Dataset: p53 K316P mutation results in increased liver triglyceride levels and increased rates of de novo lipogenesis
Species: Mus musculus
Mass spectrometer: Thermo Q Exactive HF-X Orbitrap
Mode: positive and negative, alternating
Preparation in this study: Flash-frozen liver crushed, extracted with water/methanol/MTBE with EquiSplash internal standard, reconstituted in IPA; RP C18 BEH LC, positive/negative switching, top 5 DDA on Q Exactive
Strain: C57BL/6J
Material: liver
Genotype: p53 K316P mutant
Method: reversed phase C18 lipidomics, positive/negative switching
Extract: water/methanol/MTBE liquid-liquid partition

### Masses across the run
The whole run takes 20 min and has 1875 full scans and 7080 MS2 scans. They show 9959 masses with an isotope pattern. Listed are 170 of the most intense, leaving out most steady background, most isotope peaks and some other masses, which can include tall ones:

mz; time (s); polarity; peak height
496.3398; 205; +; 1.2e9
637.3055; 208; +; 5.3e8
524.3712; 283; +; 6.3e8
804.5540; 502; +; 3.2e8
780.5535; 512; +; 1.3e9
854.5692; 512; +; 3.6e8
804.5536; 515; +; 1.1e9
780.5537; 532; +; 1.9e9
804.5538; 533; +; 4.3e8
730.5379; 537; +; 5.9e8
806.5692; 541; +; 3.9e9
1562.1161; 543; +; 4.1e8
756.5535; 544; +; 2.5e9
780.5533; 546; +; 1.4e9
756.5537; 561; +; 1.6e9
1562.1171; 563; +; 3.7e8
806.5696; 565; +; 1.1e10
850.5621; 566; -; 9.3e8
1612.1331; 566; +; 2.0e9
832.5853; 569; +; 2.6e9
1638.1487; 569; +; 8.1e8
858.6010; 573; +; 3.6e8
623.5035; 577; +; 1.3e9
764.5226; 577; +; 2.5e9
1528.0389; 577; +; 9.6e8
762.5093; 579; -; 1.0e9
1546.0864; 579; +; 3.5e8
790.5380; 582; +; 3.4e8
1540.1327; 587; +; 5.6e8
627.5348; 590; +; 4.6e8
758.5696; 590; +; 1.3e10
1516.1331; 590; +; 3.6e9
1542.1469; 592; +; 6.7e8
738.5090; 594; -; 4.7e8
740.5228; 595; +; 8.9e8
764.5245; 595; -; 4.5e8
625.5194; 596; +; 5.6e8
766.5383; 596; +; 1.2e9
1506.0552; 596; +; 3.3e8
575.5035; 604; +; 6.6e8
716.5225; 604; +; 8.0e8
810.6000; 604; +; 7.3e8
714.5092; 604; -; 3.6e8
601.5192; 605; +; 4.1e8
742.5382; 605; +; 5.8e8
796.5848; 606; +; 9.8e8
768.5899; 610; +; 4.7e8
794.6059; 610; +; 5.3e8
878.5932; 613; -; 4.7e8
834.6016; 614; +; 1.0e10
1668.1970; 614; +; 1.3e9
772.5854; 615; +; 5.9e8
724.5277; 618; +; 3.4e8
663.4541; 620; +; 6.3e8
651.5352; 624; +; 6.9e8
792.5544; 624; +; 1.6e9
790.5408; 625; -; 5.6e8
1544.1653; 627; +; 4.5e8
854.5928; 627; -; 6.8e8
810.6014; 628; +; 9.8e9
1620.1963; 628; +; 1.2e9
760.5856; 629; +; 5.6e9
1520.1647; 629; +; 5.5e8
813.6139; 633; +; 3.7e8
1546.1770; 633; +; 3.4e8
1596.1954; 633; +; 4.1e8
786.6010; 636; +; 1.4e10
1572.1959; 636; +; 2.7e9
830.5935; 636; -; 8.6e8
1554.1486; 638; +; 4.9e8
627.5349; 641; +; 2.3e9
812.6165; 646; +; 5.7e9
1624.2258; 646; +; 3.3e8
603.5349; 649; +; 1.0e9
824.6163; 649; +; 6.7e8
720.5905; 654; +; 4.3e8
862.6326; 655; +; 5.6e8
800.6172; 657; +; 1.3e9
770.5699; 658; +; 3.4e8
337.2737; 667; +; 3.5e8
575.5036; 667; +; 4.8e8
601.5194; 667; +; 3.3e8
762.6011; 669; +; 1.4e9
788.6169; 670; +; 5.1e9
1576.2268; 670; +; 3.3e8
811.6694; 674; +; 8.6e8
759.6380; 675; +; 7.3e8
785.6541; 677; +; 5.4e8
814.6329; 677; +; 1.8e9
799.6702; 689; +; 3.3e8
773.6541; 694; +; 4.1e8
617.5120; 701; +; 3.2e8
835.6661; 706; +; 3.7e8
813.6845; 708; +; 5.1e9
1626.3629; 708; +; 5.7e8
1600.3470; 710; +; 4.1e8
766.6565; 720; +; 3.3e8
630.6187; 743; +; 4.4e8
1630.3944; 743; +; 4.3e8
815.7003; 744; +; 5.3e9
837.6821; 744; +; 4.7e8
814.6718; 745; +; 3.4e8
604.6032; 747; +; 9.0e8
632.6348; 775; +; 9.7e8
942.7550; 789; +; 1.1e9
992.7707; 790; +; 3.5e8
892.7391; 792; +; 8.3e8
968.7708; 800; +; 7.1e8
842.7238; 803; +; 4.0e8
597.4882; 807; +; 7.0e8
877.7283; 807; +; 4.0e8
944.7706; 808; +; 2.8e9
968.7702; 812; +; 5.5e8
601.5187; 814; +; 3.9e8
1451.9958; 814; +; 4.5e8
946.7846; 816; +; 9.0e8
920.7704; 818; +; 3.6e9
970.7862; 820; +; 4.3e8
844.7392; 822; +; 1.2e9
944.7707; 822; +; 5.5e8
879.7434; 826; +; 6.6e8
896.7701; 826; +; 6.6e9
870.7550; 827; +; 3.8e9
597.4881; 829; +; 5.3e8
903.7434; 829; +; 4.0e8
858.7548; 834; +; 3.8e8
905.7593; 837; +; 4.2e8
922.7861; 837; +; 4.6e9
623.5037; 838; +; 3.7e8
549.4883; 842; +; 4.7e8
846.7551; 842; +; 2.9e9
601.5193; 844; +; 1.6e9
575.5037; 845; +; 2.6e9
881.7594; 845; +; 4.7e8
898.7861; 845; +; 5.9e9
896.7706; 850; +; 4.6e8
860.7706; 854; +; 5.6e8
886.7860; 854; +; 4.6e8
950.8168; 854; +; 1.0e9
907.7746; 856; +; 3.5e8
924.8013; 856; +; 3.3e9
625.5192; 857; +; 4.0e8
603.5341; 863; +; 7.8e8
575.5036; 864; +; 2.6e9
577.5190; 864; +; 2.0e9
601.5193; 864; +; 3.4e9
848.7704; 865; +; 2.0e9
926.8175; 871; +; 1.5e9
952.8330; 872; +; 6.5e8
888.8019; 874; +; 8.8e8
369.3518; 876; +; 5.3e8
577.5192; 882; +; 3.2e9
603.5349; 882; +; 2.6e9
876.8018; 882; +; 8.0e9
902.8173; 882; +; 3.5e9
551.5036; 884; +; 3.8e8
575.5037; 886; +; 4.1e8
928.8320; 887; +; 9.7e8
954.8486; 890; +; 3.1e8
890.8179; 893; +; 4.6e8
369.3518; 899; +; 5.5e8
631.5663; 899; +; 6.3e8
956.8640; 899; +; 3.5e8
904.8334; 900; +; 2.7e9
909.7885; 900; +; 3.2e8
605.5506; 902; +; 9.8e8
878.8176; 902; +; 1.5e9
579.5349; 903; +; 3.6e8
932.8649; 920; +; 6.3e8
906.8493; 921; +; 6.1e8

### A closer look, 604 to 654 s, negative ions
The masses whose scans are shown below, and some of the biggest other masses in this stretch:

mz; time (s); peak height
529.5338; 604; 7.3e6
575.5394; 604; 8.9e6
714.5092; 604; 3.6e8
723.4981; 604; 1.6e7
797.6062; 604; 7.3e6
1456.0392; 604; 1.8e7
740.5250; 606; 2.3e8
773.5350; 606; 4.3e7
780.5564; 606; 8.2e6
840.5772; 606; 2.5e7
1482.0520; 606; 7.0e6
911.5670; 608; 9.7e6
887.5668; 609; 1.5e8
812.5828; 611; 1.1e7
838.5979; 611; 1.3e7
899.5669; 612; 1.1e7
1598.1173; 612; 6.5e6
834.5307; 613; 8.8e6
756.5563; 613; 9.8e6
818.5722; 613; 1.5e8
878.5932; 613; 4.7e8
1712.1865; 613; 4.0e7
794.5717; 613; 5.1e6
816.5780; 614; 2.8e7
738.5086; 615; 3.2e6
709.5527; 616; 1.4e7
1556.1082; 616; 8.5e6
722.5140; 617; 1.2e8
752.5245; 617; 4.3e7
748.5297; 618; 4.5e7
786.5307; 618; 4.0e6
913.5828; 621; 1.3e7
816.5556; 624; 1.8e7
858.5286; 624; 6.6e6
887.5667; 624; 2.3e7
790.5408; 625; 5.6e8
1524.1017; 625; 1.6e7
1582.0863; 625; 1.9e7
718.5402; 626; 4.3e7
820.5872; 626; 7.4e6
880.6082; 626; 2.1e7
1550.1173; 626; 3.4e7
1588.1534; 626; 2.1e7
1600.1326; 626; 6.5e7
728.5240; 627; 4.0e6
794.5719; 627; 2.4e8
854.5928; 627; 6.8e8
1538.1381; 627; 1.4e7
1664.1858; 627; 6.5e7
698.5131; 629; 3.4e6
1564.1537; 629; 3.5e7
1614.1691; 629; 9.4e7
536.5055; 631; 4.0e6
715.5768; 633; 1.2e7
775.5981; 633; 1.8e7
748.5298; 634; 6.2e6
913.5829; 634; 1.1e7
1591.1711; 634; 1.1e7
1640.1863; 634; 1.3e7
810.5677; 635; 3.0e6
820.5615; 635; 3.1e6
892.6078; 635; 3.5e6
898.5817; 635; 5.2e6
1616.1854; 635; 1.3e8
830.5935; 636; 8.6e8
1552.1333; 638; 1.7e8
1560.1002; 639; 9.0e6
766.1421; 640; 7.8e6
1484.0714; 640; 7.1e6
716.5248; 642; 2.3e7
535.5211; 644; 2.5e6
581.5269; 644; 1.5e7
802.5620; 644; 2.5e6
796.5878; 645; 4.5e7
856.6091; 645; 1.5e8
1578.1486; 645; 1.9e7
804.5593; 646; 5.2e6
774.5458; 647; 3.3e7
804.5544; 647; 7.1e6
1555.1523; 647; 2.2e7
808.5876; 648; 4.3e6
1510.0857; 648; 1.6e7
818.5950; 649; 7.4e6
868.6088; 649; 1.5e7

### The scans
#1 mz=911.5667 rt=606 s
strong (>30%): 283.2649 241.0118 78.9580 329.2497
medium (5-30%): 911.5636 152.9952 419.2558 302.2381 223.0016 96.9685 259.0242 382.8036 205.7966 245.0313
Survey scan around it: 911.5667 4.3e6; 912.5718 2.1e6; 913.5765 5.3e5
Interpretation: Lipid: PI 18:0_22:5 (C49H85O13P, [M-H]-). Double-bond positions are not determined.
Peak formulas, by exact mass: 223.0016: C6H8O7P- | 241.0118: C6H10O8P- | 245.0313: C9H9O8- | 259.0242: C6H12O9P- | 283.2649: C18H35O2- | 329.2497: C22H33O2- | 911.5636: precursor

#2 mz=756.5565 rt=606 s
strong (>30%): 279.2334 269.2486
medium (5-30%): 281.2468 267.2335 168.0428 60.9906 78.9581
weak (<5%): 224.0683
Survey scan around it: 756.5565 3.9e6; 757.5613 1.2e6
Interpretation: Ion C42H79NO8P-, likely [M-H]- of C42H80NO8P; structure open. Confidence 0.99. Class: Glycerophospholipids.
Peak formulas, by exact mass: 168.0428: C4H11NO4P- | 267.2335: C17H31O2- | 269.2486: C17H33O2- | 279.2334: C18H31O2-

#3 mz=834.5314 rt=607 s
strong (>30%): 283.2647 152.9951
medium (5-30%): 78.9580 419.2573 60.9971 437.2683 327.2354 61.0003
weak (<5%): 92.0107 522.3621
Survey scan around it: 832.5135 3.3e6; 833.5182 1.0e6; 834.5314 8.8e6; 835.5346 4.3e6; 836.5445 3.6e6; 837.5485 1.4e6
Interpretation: Ion formula C46H77NO10P-; adduct and structure open. Confidence 0.98. Class: Glycerophospholipids.
Peak formulas, by exact mass: 283.2647: C18H35O2- | 327.2354: C22H31O2- | 419.2573: C21H40O6P- | 437.2683: C21H42O7P- | 522.3621: C33H48NO4-

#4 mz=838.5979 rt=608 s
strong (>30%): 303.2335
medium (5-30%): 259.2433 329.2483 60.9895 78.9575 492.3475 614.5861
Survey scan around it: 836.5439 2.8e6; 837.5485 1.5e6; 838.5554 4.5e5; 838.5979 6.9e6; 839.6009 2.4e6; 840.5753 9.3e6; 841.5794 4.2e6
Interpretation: Ion C47H85NO9P-, likely [M+HCOO]- of C46H84NO7P; structure open. This scan alone may not settle the call. Confidence 0.87.
Peak formulas, by exact mass: 259.2433: C19H31- | 303.2335: C20H31O2- | 329.2483: C22H33O2- | 492.3475: C25H51NO6P-

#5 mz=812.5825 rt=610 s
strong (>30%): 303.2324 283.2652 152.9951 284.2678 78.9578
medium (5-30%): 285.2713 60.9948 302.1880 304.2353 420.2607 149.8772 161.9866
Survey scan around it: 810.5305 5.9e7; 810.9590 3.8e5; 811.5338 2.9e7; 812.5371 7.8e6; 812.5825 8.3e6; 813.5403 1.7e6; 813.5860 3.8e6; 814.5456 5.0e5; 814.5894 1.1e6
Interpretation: Ion formula probably C45H83NO9P-. The call may need more than this one scan.

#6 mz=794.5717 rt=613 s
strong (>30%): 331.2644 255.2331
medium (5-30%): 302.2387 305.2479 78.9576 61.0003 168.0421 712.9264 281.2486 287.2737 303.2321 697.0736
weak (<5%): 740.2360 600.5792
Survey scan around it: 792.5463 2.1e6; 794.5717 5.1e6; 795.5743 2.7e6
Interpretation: Ion C45H81NO8P-, likely [M-H]- of C45H82NO8P; structure open. Confidence 0.96. Class: Glycerophospholipids.
Possible structures for C45H82NO8P [M-H]- (probability): PE-NMe2(16:0/22:4(7Z,10Z,13Z,16Z)), CCCCCC=CCC=CCC=CCC=CCCCCCC(=O)OC(COC(=O)CCCCCCCCCCCCCCC)COP(=O)(O)OCCN(C)C (0.17) | PE-NMe2(22:4(7Z,10Z,13Z,16Z)/16:0), CCCCCC=CCC=CCC=CCC=CCCCCCC(=O)OCC(COP(=O)(O)OCCN(C)C)OC(=O)CCCCCCCCCCCCCCC (0.11) | PE-NMe2(20:3(8Z,11Z,14Z)/18:1(9Z)), CCCCCC=CCC=CCC=CCCCCCCC(=O)OCC(COP(=O)(O)OCCN(C)C)OC(=O)CCCCCCCC=CCCCCCCCC (0.05) | other (0.67)
Peak formulas, by exact mass: 255.2331: C16H31O2- | 281.2486: C18H33O2- | 331.2644: C22H35O2-

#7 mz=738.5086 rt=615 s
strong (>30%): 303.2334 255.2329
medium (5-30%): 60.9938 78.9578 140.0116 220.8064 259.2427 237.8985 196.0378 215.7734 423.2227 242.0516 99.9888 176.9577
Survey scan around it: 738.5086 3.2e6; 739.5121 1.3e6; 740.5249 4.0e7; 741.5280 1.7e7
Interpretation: PE 16:0_20:4, C41H74NO8P, [M-H]-; phosphatidylethanolamine by its class-specific fragments.
Peak formulas, by exact mass: 60.9938: CHO3- | 140.0116: C2H7NO4P- | 196.0378: C5H11NO5P- | 255.2329: C16H31O2- | 303.2334: C20H31O2-

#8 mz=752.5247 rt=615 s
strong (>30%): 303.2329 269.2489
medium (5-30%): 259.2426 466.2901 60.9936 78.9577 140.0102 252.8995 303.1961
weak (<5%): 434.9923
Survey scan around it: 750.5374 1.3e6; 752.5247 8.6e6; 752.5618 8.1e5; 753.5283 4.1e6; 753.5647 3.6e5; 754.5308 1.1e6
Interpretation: Ion C42H75NO8P-, likely [M-H]- of C42H76NO8P; structure open. Confidence 0.99.
Peak formulas, by exact mass: 60.9936: CHO3- | 269.2489: C17H33O2- | 303.2329: C20H31O2-

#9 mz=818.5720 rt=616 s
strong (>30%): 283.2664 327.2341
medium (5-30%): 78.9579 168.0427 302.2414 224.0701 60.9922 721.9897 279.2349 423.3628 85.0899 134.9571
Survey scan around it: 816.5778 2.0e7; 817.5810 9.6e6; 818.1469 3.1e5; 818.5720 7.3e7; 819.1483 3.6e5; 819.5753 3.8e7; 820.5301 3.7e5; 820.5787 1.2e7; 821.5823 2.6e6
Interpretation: Ion C47H81NO8P-, likely [M-H]- of C47H82NO8P; structure open. Confidence 0.95. Class: Glycerophospholipids.
Peak formulas, by exact mass: 168.0427: C8H8O4-• | 224.0701: C7H15NO5P- | 279.2349: C18H31O2- | 283.2664: C18H35O2- | 327.2341: C22H31O2-

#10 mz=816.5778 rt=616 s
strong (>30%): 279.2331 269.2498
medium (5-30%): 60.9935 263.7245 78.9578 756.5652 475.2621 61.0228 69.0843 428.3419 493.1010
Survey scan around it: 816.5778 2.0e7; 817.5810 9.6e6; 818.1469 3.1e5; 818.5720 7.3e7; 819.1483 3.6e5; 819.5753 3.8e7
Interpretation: Ion formula probably C44H83NO10P-.
Peak formulas, by exact mass: 60.9935: CHO3- | 269.2498: C17H33O2- | 279.2331: C18H31O2-

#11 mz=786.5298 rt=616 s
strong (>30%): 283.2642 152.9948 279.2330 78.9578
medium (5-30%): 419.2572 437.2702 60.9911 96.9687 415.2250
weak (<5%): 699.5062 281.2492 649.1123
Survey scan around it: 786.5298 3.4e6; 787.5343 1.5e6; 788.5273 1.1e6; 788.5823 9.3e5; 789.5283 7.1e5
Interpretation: Ion formula C42H77NO10P-; adduct and structure open. Confidence 1.00. Class: Glycerophospholipids.
Peak formulas, by exact mass: 279.2330: C18H31O2- | 281.2492: C18H33O2- | 283.2642: C18H35O2- | 419.2572: C21H40O6P- | 437.2702: C21H42O7P-

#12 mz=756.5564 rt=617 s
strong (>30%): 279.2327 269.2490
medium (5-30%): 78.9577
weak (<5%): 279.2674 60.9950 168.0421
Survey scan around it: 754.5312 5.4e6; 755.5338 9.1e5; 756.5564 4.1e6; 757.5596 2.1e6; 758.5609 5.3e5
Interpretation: Ion formula C42H79NO8P-; adduct and structure open. Confidence 0.99. Class: Glycerophospholipids.
Peak formulas, by exact mass: 269.2490: C17H33O2- | 279.2327: C18H31O2-

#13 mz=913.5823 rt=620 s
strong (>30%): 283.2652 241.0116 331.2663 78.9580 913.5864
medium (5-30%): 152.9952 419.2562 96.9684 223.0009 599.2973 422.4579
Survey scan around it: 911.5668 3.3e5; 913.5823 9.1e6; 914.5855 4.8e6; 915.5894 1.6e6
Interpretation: Lipid: PI 18:0_22:4 (C49H87O13P, [M-H]-).
Peak formulas, by exact mass: 283.2652: C18H35O2- | 331.2663: C22H35O2- | 913.5864: precursor

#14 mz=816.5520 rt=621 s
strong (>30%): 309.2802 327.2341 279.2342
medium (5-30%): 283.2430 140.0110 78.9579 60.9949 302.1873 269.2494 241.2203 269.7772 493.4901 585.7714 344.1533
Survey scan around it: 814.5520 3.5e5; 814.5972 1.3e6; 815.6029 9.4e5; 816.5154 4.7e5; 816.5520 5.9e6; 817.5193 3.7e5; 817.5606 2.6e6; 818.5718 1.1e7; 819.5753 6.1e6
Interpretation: [M-H]- of PE 20:1_22:6, C47H80NO8P (rule-based lipid annotation).
Peak formulas, by exact mass: 140.0110: C6H4O4-• | 269.2494: C17H33O2- | 279.2342: C18H31O2- | 283.2430: C21H31- | 309.2802: C20H37O2- | 327.2341: C22H31O2- | 344.1533: C19H22NO5-

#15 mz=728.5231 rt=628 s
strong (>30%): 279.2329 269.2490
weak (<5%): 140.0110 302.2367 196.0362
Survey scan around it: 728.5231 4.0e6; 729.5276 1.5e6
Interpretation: Lipid: PE 17:0_18:2 (C40H76NO8P, [M-H]-).
Peak formulas, by exact mass: 269.2490: C17H33O2- | 279.2329: C18H31O2-

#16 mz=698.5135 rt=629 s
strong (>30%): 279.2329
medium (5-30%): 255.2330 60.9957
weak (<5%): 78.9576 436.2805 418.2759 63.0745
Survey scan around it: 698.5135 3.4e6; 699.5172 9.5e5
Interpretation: Ion C39H73NO7P-, likely [M-H]- of C39H74NO7P; structure open. Confidence 0.99. Class: Glycerophospholipids.
Peak formulas, by exact mass: 255.2330: C16H31O2- | 279.2329: C18H31O2-

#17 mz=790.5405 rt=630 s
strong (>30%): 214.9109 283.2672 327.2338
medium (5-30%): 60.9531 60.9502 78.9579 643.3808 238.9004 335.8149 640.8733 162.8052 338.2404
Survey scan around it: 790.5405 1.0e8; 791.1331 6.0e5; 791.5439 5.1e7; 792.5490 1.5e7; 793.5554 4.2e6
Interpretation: Ion formula probably C45H77NO8P-. Much of the strong signal is not assigned to this ion.

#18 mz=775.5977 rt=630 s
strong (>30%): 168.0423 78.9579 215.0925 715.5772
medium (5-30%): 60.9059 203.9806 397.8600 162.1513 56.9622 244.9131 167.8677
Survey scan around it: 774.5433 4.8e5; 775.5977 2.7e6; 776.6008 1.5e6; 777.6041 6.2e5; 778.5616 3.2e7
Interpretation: Lipid: SM 36:1;O2 (C41H83N2O6P, [M+HCOO]-).
Peak formulas, by exact mass: 162.1513: C8H20NO2- | 215.0925: C10H15O5- | 715.5772: C40H80N2O6P- (loss of C2H4O2)

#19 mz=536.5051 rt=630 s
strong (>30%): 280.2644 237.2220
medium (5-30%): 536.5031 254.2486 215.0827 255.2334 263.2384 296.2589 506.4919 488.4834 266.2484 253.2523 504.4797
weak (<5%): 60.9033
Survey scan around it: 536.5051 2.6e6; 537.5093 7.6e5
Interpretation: Ion formula C34H66NO3-; adduct and structure open. This ion alone may not settle the call. Confidence 0.92.
Peak formulas, by exact mass: 255.2334: C16H31O2- | 263.2384: C18H31O- | 280.2644: C18H34NO- | 488.4834: C33H62NO- (loss of CH4O2) | 504.4797: C33H62NO2- (loss of CH4O) | 536.5031: precursor

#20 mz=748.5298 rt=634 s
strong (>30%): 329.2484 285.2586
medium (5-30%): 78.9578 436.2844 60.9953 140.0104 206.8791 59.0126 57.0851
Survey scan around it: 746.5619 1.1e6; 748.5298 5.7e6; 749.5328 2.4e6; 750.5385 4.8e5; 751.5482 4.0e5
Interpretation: Ion C43H75NO7P-, likely [M-H]- of C43H76NO7P; structure open. Confidence 0.75. Class: Glycerophospholipids. This scan alone may not settle the call.
Peak formulas, by exact mass: 285.2586: C21H33- | 329.2484: C22H33O2- | 436.2844: C21H43NO6P-

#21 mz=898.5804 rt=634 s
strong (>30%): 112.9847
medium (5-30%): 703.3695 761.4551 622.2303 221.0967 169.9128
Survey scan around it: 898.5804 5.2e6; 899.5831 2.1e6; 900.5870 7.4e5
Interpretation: Ion formula C46H86NNaO12P-; adduct and structure open. This ion alone may not settle the call.

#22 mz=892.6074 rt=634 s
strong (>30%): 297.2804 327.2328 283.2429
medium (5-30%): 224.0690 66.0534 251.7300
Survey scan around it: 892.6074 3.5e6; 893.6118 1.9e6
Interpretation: Ion formula probably C50H87NO10P-.
Peak formulas, by exact mass: 224.0690: C11H12O5-• | 283.2429: C21H31- | 297.2804: C19H37O2-

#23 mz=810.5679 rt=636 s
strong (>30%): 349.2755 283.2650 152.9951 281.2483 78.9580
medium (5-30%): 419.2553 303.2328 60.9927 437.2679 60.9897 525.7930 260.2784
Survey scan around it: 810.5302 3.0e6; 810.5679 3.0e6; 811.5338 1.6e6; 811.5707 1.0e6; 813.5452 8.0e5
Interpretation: Ion formula probably C45H81NO9P-. This ion alone may not settle the call. Confidence 0.82. The spectrum may be mixed.
Peak formulas, by exact mass: 60.9927: CHO3- | 283.2650: C18H35O2- | 303.2328: C20H31O2- | 349.2755: C22H37O3- | 437.2679: C21H42O7P-

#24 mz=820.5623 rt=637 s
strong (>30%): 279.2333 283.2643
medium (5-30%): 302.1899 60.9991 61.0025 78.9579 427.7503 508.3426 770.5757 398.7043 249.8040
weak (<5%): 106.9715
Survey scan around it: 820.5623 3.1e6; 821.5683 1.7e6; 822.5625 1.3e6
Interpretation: A weak lead: PC 36:2, C44H84NO8P, [M+Cl]-. Confidence 0.64.
Peak formulas, by exact mass: 279.2333: C18H31O2- | 283.2643: C18H35O2-

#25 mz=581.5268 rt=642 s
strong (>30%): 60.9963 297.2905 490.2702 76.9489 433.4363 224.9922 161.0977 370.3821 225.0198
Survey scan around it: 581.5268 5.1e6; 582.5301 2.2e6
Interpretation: Ion formula probably C35H69N2O4-. This scan alone may not settle the call.

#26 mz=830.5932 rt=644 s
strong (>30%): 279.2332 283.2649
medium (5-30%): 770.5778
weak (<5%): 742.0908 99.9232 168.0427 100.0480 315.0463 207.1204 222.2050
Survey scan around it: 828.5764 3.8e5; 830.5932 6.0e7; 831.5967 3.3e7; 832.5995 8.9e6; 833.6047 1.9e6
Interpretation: Appears at about the same time as scan 24, and together they fit one molecule, C44H84NO8P, as [M+Cl]- there and [M+HCOO]- here. [M+HCOO]- of PC 18:0_18:2, C44H84NO8P (rule-based lipid annotation). Chain lengths come from the fragments; sn-positions and double-bond positions are open.
Peak formulas, by exact mass: 279.2332: C18H31O2- | 283.2649: C18H35O2-

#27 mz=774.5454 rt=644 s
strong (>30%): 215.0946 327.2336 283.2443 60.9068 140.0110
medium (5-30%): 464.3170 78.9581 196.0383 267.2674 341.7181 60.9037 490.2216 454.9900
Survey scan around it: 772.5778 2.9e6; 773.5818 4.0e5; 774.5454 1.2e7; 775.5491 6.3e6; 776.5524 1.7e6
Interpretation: A weak lead: PE O-40:7, C45H78NO7P, [M-H]-. Confidence 0.53.
Peak formulas, by exact mass: 196.0383: C5H11NO5P- | 283.2443: C21H31- | 327.2336: C22H31O2-

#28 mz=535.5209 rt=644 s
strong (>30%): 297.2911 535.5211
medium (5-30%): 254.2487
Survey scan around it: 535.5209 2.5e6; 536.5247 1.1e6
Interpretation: Ion C34H67N2O2-, likely [M-H]- of C34H68N2O2; structure open. This ion alone may not settle the call. Confidence 0.73.
Peak formulas, by exact mass: 254.2487: C16H32NO- | 297.2911: C18H37N2O- | 535.5211: precursor

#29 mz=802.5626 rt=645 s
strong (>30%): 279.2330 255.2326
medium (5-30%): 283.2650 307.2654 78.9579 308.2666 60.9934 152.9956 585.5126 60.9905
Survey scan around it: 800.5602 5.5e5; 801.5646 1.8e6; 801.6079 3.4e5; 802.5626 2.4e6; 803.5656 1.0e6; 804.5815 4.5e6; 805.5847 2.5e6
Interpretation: Ion formula C43H81NO10P-; adduct and structure open. Confidence 1.00. Class: Glycerophospholipids.
Peak formulas, by exact mass: 60.9934: CHO3- | 152.9956: C3H6O5P- | 279.2330: C18H31O2- | 283.2650: C18H35O2- | 307.2654: C20H35O2- | 585.5126: C35H69O6-

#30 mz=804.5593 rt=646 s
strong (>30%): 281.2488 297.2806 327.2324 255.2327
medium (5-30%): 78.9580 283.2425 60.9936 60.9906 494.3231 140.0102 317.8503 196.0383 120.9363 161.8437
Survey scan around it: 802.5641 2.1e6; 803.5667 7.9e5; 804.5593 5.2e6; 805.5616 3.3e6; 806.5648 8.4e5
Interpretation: phosphatidylethanolamine; PE 19:0_22:6; C46H80NO8P; [M-H]-.
Peak formulas, by exact mass: 60.9936: CHO3- | 196.0383: C5H11NO5P- | 255.2327: C16H31O2- | 281.2488: C18H33O2- | 297.2806: C19H37O2- | 327.2324: C15H36O5P-

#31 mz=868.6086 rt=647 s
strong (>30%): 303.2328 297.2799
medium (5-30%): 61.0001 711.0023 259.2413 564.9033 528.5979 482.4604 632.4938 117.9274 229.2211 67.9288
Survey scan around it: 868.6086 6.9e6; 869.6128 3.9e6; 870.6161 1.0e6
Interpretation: Ion formula C48H87NO10P-; adduct and structure open. Confidence 1.00. Class: Glycerophospholipids.
Peak formulas, by exact mass: 297.2799: C19H37O2- | 303.2328: C20H31O2- | 482.4604: C30H60NO3- | 632.4938: C38H66NO6-

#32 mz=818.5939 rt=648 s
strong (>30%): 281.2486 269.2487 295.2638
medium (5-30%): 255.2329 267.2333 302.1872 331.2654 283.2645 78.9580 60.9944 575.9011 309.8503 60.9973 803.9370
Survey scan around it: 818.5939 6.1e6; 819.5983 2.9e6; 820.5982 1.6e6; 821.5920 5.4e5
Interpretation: A weak lead: PC 35:1, C43H84NO8P, [M+HCOO]-. Confidence 0.55.
Peak formulas, by exact mass: 255.2329: C16H31O2- | 267.2333: C17H31O2- | 269.2487: C17H33O2- | 281.2486: C18H33O2- | 283.2645: C18H35O2- | 331.2654: C22H35O2-

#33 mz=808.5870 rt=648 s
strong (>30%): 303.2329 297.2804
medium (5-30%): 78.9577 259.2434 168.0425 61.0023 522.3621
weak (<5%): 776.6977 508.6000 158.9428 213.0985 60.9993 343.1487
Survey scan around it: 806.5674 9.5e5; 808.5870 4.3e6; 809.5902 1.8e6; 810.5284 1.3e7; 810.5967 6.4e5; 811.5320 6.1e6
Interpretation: Ion formula C46H83NO8P-; adduct and structure open. This ion alone may not settle the call. Confidence 0.98.
Peak formulas, by exact mass: 259.2434: C19H31- | 297.2804: C19H37O2- | 303.2329: C20H31O2-

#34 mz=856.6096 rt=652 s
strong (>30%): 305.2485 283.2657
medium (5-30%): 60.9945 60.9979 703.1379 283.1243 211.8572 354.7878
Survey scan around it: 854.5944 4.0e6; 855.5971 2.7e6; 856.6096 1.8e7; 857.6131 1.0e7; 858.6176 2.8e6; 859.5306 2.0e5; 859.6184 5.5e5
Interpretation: A weak lead: PE 40:3, C45H84NO8P, [M+CH3COO]-. This ion alone may not settle the call. Confidence 0.61.
Peak formulas, by exact mass: 283.2657: C18H35O2- | 305.2485: C20H33O2-

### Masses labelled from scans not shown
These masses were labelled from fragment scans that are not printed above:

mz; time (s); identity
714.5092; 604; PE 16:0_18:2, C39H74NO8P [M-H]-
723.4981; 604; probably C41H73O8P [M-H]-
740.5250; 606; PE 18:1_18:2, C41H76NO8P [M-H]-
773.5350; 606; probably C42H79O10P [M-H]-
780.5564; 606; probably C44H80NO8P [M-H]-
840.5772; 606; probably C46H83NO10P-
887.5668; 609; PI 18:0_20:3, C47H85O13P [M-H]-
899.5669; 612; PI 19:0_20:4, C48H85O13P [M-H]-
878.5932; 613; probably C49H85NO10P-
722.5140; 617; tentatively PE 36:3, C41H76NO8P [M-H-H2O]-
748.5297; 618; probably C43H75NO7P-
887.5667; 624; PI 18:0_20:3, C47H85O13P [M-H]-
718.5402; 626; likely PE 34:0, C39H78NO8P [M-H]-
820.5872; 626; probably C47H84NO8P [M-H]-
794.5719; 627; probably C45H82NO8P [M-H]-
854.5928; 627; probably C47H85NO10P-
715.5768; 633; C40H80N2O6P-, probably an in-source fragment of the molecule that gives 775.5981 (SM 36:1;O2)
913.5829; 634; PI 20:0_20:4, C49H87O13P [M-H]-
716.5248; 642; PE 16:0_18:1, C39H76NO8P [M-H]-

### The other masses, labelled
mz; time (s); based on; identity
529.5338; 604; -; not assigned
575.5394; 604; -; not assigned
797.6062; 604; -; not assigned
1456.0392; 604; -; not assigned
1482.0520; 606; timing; probably [2M-H]- of the molecule that gives 740.5250 (PE 18:1_18:2)
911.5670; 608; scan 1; PI 18:0_22:5, C49H85O13P [M-H]-
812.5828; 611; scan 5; tentatively C45H83NO9P-
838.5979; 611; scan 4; probably C46H84NO7P [M+HCOO]-
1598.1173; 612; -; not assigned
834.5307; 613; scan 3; C46H77NO10P-
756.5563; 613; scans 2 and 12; probably C42H80NO8P [M-H]-
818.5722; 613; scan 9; probably C47H82NO8P [M-H]-
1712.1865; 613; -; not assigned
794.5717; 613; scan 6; probably C45H82NO8P [M-H]-
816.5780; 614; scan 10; tentatively C44H83NO10P-
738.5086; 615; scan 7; PE 16:0_20:4, C41H74NO8P [M-H]-
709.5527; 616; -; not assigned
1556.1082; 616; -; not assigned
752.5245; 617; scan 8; probably C42H76NO8P [M-H]-
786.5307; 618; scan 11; C42H77NO10P-
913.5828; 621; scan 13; PI 18:0_22:4, C49H87O13P [M-H]-
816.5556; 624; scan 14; PE 20:1_22:6, C47H80NO8P [M-H]-
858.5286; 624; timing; probably [M-H+HCOONa]- of the molecule that gives 790.5408 (tentatively C45H78NO8P)
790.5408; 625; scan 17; tentatively C45H77NO8P- (the spectrum may be mixed), which with 858.5286 and 1582.0863 fits [M-H]- of C45H78NO8P
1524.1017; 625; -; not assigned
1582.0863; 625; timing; probably [2M-H]- of the molecule that gives 790.5408 (tentatively C45H78NO8P)
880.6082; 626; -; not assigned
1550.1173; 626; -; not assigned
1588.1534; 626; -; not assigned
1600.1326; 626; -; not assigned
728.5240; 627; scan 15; PE 17:0_18:2, C40H76NO8P [M-H]-
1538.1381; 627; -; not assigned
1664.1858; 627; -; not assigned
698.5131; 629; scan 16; probably C39H74NO7P [M-H]-
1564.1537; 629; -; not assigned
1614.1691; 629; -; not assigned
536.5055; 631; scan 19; probably C34H66NO3-
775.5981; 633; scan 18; SM 36:1;O2, C41H83N2O6P [M+HCOO]-
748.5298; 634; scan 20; probably C43H76NO7P [M-H]-
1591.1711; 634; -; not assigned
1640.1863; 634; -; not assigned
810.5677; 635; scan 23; tentatively C45H81NO9P- (the spectrum may be mixed)
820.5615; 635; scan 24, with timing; probably [M+Cl]- of the molecule that gives 830.5935 (PC 18:0_18:2)
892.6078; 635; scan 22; tentatively C50H87NO10P-
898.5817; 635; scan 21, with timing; probably [M+HCOO+HCOONa]- of the molecule that gives 830.5935 (PC 18:0_18:2)
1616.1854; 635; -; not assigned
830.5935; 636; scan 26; PC 18:0_18:2, C44H84NO8P [M+HCOO]-
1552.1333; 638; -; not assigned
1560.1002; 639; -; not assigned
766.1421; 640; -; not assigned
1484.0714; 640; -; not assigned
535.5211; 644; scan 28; probably C34H68N2O2 [M-H]-
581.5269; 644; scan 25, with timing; probably [M+HCOO]- of the molecule that gives 535.5211 (C34H68N2O2)
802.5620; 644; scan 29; C43H81NO10P-
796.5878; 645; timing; probably [M-H]- of the molecule that gives 856.6091 (tentatively PE 40:3)
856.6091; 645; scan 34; tentatively PE 40:3, C45H84NO8P [M+CH3COO]-
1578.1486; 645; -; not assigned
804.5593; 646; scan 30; PE 19:0_22:6, C46H80NO8P [M-H]-
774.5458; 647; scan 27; tentatively PE O-40:7, C45H78NO7P [M-H]-
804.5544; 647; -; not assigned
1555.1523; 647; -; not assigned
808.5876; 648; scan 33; probably C46H83NO8P-
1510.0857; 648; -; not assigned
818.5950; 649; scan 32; tentatively PC 35:1, C43H84NO8P [M+HCOO]-
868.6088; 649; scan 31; C48H87NO10P-

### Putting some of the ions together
- At 606 s, 2 masses probably come from one molecule, PE 18:1_18:2 (C41H76NO8P): 740.5250 [M-H]- and 1482.0520 [2M-H]-.
- At 625 s, 3 masses probably come from one molecule, C45H78NO8P: 790.5408 [M-H]-, 858.5286 [M-H+HCOONa]- and 1582.0863 [2M-H]-.
- At 633 s, 2 masses probably come from one molecule, SM 36:1;O2 (C41H83N2O6P): 775.5981 [M+HCOO]- and 715.5768 fragment.
- At 636 s, 3 masses probably come from one molecule, PC 18:0_18:2 (C44H84NO8P): 830.5935 [M+HCOO]-, 820.5615 [M+Cl]- and 898.5817 [M+HCOO+HCOONa]-.
- At 644 s, 2 masses probably come from one molecule, C34H68N2O2: 535.5211 [M-H]- and 581.5269 [M+HCOO]-.
- At 645 s, 2 masses probably come from one molecule, tentatively PE 40:3 (C45H84NO8P): 856.6091 [M+CH3COO]- and 796.5878 [M-H]-.